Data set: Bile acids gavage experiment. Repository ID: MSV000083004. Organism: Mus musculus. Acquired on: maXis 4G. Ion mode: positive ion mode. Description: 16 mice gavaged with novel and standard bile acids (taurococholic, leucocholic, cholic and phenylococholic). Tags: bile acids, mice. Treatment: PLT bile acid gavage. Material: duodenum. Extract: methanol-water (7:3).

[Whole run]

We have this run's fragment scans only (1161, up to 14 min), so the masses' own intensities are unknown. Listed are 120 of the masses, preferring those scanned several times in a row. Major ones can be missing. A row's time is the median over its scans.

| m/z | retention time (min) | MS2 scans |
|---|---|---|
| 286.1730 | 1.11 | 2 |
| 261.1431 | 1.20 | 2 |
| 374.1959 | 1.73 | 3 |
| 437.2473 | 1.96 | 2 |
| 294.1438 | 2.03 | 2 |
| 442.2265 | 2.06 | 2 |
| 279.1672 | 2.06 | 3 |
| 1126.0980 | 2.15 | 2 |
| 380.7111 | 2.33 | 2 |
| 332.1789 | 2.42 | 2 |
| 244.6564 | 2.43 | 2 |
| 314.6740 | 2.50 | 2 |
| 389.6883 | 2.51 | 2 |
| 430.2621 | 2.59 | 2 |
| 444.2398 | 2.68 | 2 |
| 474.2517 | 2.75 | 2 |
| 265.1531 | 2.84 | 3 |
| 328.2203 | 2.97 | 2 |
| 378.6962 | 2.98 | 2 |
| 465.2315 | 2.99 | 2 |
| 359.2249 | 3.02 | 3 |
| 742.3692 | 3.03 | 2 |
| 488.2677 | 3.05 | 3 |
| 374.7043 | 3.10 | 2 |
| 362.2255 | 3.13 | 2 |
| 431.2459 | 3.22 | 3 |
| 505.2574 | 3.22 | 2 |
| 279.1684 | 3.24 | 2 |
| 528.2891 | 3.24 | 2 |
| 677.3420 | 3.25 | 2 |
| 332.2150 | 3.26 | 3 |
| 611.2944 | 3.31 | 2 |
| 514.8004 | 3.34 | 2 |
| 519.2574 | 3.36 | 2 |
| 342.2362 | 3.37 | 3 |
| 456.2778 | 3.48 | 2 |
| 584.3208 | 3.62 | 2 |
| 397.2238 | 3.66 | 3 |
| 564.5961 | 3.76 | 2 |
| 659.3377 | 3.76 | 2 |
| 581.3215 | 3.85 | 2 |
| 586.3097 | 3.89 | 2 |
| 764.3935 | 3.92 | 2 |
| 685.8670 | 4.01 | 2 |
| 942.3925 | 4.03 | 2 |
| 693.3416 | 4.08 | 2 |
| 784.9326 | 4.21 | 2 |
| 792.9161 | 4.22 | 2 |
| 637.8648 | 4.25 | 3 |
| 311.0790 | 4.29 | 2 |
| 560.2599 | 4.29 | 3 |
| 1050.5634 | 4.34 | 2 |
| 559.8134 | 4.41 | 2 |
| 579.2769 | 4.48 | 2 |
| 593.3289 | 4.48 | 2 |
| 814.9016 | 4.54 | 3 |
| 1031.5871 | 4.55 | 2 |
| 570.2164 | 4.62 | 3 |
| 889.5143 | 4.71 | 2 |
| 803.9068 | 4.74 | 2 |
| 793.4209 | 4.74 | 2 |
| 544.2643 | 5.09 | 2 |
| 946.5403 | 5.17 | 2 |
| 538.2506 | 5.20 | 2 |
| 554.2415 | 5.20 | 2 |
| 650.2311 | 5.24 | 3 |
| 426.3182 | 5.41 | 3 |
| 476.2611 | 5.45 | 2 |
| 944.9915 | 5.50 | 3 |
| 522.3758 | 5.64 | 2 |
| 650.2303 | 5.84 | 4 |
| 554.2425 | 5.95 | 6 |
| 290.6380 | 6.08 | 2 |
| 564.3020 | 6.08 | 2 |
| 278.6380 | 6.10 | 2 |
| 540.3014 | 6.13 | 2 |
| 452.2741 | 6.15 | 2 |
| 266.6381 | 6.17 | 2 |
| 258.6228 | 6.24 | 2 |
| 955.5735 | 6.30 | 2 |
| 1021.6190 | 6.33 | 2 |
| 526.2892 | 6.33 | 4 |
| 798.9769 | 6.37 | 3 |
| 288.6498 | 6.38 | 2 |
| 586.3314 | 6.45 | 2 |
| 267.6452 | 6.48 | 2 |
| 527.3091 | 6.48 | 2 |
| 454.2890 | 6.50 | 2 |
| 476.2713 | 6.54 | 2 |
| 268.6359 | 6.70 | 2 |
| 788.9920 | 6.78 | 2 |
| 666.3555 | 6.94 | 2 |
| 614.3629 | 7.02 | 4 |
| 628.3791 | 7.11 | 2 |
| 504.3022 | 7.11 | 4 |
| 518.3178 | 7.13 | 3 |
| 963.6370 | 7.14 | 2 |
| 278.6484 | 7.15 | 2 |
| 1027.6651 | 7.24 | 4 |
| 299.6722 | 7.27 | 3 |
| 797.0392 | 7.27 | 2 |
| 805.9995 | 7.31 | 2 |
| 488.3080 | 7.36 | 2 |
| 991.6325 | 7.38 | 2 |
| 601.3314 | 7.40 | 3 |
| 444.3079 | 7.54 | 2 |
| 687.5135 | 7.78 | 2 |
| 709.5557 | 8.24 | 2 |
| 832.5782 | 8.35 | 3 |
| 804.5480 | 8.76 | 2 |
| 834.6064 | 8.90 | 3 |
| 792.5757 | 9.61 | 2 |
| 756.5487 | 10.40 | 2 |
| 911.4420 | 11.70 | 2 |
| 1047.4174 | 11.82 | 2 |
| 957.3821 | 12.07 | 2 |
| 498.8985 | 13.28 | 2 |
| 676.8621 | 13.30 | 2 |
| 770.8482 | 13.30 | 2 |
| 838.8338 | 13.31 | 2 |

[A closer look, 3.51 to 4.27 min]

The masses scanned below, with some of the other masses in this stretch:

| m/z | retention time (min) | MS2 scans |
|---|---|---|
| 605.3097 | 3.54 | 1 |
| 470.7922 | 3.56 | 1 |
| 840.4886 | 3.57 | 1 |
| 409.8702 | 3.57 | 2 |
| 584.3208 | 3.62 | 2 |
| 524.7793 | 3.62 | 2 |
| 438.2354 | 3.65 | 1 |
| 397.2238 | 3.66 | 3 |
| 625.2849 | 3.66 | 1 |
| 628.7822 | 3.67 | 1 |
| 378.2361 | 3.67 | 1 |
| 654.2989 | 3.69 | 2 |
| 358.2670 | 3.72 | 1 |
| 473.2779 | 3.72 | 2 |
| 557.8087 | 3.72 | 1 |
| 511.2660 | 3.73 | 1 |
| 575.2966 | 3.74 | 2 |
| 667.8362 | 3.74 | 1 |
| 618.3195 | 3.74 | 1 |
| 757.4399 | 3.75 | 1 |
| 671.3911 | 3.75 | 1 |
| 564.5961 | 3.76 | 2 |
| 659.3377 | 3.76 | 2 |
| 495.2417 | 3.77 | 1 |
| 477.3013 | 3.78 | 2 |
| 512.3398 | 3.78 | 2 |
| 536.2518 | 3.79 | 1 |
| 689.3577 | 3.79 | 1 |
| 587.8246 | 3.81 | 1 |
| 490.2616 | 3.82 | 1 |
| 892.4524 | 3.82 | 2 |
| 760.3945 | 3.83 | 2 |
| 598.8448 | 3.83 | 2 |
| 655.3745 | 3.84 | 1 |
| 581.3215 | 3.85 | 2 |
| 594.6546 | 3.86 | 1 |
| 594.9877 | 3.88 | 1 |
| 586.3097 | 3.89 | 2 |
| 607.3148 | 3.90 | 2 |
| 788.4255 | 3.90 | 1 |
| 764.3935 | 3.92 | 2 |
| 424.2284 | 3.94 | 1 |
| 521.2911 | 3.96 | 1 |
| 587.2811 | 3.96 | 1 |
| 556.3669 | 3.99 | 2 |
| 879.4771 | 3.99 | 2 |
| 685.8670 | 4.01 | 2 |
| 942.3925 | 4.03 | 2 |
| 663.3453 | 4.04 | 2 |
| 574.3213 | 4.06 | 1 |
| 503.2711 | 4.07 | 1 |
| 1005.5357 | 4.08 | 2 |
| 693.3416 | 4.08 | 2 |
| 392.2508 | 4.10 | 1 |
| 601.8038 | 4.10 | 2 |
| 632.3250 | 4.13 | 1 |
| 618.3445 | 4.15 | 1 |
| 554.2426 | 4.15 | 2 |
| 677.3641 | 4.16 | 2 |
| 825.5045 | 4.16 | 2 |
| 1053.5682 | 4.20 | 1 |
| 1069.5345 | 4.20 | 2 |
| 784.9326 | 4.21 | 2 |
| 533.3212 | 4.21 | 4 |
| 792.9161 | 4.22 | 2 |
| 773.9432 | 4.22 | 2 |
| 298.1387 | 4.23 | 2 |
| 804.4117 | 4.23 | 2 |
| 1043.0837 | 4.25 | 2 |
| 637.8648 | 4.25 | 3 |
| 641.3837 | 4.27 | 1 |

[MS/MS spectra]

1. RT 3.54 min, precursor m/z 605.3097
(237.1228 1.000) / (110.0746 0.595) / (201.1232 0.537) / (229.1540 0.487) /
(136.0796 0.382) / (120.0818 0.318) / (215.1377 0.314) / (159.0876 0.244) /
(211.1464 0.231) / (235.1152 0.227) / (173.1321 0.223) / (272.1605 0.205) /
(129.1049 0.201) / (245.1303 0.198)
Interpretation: By mass alone: 173.1321 C13H17+.

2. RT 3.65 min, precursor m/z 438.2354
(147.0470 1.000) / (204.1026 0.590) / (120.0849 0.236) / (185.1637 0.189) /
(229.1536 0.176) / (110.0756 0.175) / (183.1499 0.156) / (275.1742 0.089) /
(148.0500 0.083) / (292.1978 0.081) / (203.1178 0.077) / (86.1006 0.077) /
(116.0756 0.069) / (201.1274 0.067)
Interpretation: Ion formula probably C25H32N3O4+. This scan alone may not settle the call. Much of the strong signal is not assigned to this ion.

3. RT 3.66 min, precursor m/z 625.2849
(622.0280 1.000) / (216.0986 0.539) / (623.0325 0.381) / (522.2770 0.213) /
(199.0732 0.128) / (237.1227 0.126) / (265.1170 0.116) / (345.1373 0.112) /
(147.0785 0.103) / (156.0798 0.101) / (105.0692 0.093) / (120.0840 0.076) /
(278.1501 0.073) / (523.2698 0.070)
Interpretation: No annotation.

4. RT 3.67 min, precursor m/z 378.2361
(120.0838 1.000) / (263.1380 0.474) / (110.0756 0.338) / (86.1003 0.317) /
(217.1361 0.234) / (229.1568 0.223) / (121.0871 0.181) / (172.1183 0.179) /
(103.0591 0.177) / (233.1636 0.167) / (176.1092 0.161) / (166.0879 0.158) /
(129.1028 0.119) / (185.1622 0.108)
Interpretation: The ion is C20H32N3O4+. Much of the strong signal is not assigned to this ion.

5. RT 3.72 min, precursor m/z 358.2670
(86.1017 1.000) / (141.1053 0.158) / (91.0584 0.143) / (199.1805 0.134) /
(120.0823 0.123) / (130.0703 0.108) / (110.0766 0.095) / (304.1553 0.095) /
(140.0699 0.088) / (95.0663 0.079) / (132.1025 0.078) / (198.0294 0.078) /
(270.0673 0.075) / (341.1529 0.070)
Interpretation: By mass alone: 132.1025 C6H14NO2+.

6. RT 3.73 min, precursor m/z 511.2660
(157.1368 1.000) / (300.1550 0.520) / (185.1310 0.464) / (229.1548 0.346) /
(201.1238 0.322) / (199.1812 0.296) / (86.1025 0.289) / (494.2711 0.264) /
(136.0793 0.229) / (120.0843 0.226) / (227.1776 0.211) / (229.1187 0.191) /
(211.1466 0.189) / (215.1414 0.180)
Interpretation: Unassigned.

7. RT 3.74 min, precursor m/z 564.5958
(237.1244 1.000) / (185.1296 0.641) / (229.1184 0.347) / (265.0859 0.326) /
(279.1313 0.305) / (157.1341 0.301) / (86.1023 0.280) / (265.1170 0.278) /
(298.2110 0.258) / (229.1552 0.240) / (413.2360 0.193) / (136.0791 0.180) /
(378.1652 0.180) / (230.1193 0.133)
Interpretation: By mass alone: 157.1341 C8H17N2O+.

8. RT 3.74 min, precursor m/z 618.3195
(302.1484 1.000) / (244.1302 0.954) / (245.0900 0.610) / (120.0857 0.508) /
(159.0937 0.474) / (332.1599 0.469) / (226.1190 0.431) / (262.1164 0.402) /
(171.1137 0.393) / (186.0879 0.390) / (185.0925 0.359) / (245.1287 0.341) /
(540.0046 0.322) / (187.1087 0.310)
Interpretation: Ion formula probably C29H44N7O8+. The call may need more than this one scan. Confidence 0.60.

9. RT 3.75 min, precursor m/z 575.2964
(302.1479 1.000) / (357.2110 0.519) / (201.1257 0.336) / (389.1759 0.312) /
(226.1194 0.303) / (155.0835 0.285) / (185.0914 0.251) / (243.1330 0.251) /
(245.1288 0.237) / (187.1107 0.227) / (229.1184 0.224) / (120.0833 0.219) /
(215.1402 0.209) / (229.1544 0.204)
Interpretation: No confident match or formula.

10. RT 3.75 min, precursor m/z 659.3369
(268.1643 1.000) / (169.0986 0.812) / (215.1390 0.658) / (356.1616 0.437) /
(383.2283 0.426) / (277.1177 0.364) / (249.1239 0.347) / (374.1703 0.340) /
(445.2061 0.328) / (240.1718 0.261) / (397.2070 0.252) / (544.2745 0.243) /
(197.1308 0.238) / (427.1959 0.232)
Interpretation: Ion C32H47N6O9+, likely [M+H]+ of C32H46N6O9; structure open. Confidence 0.89.
Structure candidates for C32H46N6O9 [M+H]+, most likely first:
CC(NC(=O)C1CCCN1C(=O)C(Cc1ccccc1)NC(=O)C(N)CCC(=O)O)C(=O)NC(C(=O)N1CCCC1C(=O)O)C(C)C (in silico) 0.22
not listed 0.78

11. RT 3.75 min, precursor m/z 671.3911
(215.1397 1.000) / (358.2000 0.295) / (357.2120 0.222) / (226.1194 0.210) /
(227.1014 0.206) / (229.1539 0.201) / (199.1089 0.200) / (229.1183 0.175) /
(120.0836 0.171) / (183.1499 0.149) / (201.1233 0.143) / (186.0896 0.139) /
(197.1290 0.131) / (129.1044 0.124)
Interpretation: Ion C31H55N6O10+, likely [M+H]+ of C31H54N6O10; structure open. This scan alone may not settle the call. Confidence 0.85.

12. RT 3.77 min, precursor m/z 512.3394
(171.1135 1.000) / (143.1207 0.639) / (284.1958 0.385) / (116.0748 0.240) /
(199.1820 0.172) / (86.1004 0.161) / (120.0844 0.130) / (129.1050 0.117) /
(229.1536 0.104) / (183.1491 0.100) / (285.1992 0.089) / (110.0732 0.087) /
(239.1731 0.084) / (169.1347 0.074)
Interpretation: Ion C25H46N5O6+, likely [M+H]+ of C25H45N5O6; structure open.

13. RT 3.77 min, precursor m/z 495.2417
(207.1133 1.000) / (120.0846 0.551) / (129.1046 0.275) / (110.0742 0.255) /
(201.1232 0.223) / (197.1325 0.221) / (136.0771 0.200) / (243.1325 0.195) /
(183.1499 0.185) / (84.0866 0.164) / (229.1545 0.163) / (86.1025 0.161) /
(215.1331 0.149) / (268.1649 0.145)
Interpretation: Ion formula probably C23H35N4O8+.

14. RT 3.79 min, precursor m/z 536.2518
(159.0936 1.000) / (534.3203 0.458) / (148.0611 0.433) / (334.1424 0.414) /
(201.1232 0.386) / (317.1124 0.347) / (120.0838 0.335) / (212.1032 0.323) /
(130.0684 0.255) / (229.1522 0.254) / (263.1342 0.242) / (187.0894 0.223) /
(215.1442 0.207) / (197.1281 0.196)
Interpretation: Unassigned.

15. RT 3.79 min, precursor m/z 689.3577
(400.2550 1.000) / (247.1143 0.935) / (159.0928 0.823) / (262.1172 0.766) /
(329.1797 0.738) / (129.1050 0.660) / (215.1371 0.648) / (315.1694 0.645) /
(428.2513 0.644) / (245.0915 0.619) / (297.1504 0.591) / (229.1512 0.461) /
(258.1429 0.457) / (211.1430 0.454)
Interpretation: Unassigned.

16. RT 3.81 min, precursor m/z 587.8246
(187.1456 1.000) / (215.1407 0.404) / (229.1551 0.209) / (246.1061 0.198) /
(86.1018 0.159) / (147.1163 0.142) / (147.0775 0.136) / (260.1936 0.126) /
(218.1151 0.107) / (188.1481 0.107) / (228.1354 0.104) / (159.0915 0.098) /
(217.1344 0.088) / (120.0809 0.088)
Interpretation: By mass alone: 159.0915 C10H11N2+, 147.1163 C11H15+, 120.0809 C8H10N+.

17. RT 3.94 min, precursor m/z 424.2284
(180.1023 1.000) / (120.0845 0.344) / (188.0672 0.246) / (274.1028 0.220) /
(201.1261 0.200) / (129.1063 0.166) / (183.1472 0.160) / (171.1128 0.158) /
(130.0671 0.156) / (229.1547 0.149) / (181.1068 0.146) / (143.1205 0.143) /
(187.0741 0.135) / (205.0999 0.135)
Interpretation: By mass alone: 171.1128 C8H15N2O2+.

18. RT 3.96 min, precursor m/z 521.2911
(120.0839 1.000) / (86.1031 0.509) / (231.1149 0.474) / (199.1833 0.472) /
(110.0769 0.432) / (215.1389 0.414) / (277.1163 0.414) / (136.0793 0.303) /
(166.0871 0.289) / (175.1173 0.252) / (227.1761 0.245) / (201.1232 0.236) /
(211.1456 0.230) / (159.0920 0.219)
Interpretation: By mass alone: 166.0871 C9H12NO2+, 159.0920 C10H11N2+. Often a marker: 159.0920 (tryptophan immonium); isomers are possible.

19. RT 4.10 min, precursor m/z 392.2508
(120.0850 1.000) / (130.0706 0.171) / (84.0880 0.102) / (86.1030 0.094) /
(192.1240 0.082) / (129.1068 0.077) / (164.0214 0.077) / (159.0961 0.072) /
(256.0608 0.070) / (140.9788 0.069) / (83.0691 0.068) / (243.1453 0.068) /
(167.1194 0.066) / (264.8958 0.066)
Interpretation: The ion is C21H34N3O4+. This scan alone may not settle the call. Much of the strong signal is not assigned to this ion.

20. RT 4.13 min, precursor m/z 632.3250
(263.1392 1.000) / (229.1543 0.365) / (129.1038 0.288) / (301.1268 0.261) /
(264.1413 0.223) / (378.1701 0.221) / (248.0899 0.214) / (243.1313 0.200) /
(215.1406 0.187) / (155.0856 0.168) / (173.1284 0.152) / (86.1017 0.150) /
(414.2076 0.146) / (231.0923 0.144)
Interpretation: By mass alone: 173.1284 C8H17N2O2+, 155.0856 C12H11+.

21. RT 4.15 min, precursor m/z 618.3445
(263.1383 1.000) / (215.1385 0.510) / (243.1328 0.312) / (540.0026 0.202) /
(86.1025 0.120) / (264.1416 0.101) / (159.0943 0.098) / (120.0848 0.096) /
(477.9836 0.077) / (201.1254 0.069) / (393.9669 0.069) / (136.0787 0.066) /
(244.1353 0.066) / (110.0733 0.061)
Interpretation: Ion C31H48N5O8+, likely [M+H]+ of C31H47N5O8; structure open. Confidence 0.76.
Structure candidates for C31H47N5O8 [M+H]+, most likely first:
CCC(C)C(NC(=O)C(N)CCC(=O)O)C(=O)NC(CC(C)C)C(=O)N1CCCC1C(=O)NC(Cc1ccccc1)C(=O)O (in silico) 0.09
CC(C)CC(NC(=O)C(N)CCC(=O)O)C(=O)NC(CC(C)C)C(=O)N1CCCC1C(=O)NC(Cc1ccccc1)C(=O)O (in silico) 0.06
not listed 0.85

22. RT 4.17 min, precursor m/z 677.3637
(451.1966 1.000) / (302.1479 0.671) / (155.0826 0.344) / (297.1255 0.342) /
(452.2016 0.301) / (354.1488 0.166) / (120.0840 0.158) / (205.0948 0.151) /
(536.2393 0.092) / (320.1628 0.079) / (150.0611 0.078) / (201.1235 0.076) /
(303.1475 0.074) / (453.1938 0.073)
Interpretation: Ion C33H53N6O7S+, likely [M+H]+ of C33H52N6O7S; structure open. Confidence 0.88. Likely class: Polypeptides.

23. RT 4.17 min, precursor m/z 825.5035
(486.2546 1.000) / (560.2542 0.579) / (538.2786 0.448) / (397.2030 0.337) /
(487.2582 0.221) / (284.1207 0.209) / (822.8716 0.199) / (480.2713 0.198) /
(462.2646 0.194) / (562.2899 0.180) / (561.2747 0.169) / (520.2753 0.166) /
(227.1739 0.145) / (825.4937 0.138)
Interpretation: Ion formula probably C39H69N8O11+. This scan alone may not settle the call. Confidence 0.75.

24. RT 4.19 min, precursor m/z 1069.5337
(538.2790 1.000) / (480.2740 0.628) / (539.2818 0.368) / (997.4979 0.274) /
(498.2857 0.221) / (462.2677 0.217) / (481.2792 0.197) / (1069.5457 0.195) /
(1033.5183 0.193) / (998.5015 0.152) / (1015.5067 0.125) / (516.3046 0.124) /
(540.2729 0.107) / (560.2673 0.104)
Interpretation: Ion formula probably C52H90KN2O14S2+. This ion alone may not settle the call.

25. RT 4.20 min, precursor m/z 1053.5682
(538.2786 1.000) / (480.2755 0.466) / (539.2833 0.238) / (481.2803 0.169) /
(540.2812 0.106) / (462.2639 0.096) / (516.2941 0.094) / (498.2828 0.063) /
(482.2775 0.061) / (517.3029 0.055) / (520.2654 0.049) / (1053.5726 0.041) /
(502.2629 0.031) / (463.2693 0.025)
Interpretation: The ion is C52H90N2NaO14S2+. Much of the strong signal is not assigned to this ion.

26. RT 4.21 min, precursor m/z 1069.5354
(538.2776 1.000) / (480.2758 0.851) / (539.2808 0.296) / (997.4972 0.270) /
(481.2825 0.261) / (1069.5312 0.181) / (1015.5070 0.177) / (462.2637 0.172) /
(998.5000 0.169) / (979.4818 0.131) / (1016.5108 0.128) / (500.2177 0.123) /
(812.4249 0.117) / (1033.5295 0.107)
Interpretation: Ion formula probably C52H90KN2O14S2+. This ion alone may not settle the call. Confidence 0.82.

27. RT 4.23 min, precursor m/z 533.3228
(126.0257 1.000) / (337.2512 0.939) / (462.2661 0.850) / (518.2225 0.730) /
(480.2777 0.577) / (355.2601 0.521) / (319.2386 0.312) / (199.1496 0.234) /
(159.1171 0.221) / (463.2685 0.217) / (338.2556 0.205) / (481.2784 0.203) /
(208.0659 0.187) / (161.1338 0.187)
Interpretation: The ion is C26H49N2O7S+. This scan alone may not settle the call. Confidence 0.97.

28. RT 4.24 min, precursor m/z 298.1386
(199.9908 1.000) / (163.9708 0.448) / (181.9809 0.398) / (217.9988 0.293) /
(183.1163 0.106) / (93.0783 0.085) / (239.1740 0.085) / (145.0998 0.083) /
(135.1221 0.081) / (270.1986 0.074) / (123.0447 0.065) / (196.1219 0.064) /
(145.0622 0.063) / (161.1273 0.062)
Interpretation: By mass alone: 123.0447 C7H7O2+.

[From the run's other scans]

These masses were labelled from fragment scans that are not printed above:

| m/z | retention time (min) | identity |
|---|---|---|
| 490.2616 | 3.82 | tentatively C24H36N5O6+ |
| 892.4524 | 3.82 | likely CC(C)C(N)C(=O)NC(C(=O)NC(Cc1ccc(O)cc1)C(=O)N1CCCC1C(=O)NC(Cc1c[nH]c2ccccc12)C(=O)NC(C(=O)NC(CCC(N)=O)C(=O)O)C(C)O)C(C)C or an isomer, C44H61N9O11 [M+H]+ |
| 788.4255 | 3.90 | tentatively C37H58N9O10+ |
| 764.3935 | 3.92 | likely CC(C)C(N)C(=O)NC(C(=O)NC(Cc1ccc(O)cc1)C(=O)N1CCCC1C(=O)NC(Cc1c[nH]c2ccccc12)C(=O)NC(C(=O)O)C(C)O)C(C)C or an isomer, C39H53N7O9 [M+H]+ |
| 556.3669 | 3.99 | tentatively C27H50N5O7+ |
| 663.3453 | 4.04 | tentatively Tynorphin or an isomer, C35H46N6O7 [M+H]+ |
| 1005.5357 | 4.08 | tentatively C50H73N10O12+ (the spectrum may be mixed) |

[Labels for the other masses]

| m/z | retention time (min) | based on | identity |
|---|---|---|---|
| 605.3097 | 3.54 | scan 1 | unknown |
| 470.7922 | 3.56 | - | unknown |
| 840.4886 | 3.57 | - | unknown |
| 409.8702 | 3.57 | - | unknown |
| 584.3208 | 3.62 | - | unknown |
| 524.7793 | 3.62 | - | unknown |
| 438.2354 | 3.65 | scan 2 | tentatively C25H32N3O4+ (the spectrum may be mixed) |
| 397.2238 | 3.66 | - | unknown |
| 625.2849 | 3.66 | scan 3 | unknown |
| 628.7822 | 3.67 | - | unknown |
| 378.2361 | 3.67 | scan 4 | probably C20H32N3O4+ (the spectrum may be mixed) |
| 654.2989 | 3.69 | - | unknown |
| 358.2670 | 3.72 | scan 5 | unknown |
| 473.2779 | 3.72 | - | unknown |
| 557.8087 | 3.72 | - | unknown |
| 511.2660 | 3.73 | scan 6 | unknown |
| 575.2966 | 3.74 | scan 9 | unknown |
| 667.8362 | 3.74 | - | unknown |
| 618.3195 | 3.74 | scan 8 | tentatively C29H44N7O8+ |
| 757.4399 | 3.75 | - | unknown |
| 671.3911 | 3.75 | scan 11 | probably C31H54N6O10 [M+H]+ |
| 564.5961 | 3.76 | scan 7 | unknown |
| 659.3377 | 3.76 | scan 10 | probably C32H46N6O9 [M+H]+ |
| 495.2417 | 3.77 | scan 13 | tentatively C23H35N4O8+ |
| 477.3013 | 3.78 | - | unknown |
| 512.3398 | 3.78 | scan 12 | probably C25H45N5O6 [M+H]+ |
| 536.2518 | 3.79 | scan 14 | unknown |
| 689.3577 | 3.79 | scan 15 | unknown |
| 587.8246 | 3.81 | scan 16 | unknown |
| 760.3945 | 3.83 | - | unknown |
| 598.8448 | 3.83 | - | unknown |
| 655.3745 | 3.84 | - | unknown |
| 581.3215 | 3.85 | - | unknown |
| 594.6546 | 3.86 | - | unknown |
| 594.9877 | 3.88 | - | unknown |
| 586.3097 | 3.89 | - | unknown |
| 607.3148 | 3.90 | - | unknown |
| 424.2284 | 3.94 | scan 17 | unknown |
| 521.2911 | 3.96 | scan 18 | unknown |
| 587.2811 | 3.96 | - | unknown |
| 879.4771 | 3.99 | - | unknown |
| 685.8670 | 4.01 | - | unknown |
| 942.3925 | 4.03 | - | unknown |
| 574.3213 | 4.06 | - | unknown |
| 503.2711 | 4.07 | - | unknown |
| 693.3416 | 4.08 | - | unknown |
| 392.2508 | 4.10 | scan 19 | probably C21H34N3O4+ (the spectrum may be mixed) |
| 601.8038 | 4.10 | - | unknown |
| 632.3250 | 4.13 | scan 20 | unknown |
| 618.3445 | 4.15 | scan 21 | probably C31H47N5O8 [M+H]+ |
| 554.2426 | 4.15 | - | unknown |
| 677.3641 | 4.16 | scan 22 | probably C33H52N6O7S [M+H]+ |
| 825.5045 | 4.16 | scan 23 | tentatively C39H69N8O11+ |
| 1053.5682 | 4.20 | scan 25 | probably C52H90N2NaO14S2+ (the spectrum may be mixed) |
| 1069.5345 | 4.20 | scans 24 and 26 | tentatively C52H90KN2O14S2+ |
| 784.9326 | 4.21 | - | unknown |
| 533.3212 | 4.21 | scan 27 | probably C26H49N2O7S+ |
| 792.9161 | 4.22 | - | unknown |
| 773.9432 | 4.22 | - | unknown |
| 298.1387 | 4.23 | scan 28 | unknown |
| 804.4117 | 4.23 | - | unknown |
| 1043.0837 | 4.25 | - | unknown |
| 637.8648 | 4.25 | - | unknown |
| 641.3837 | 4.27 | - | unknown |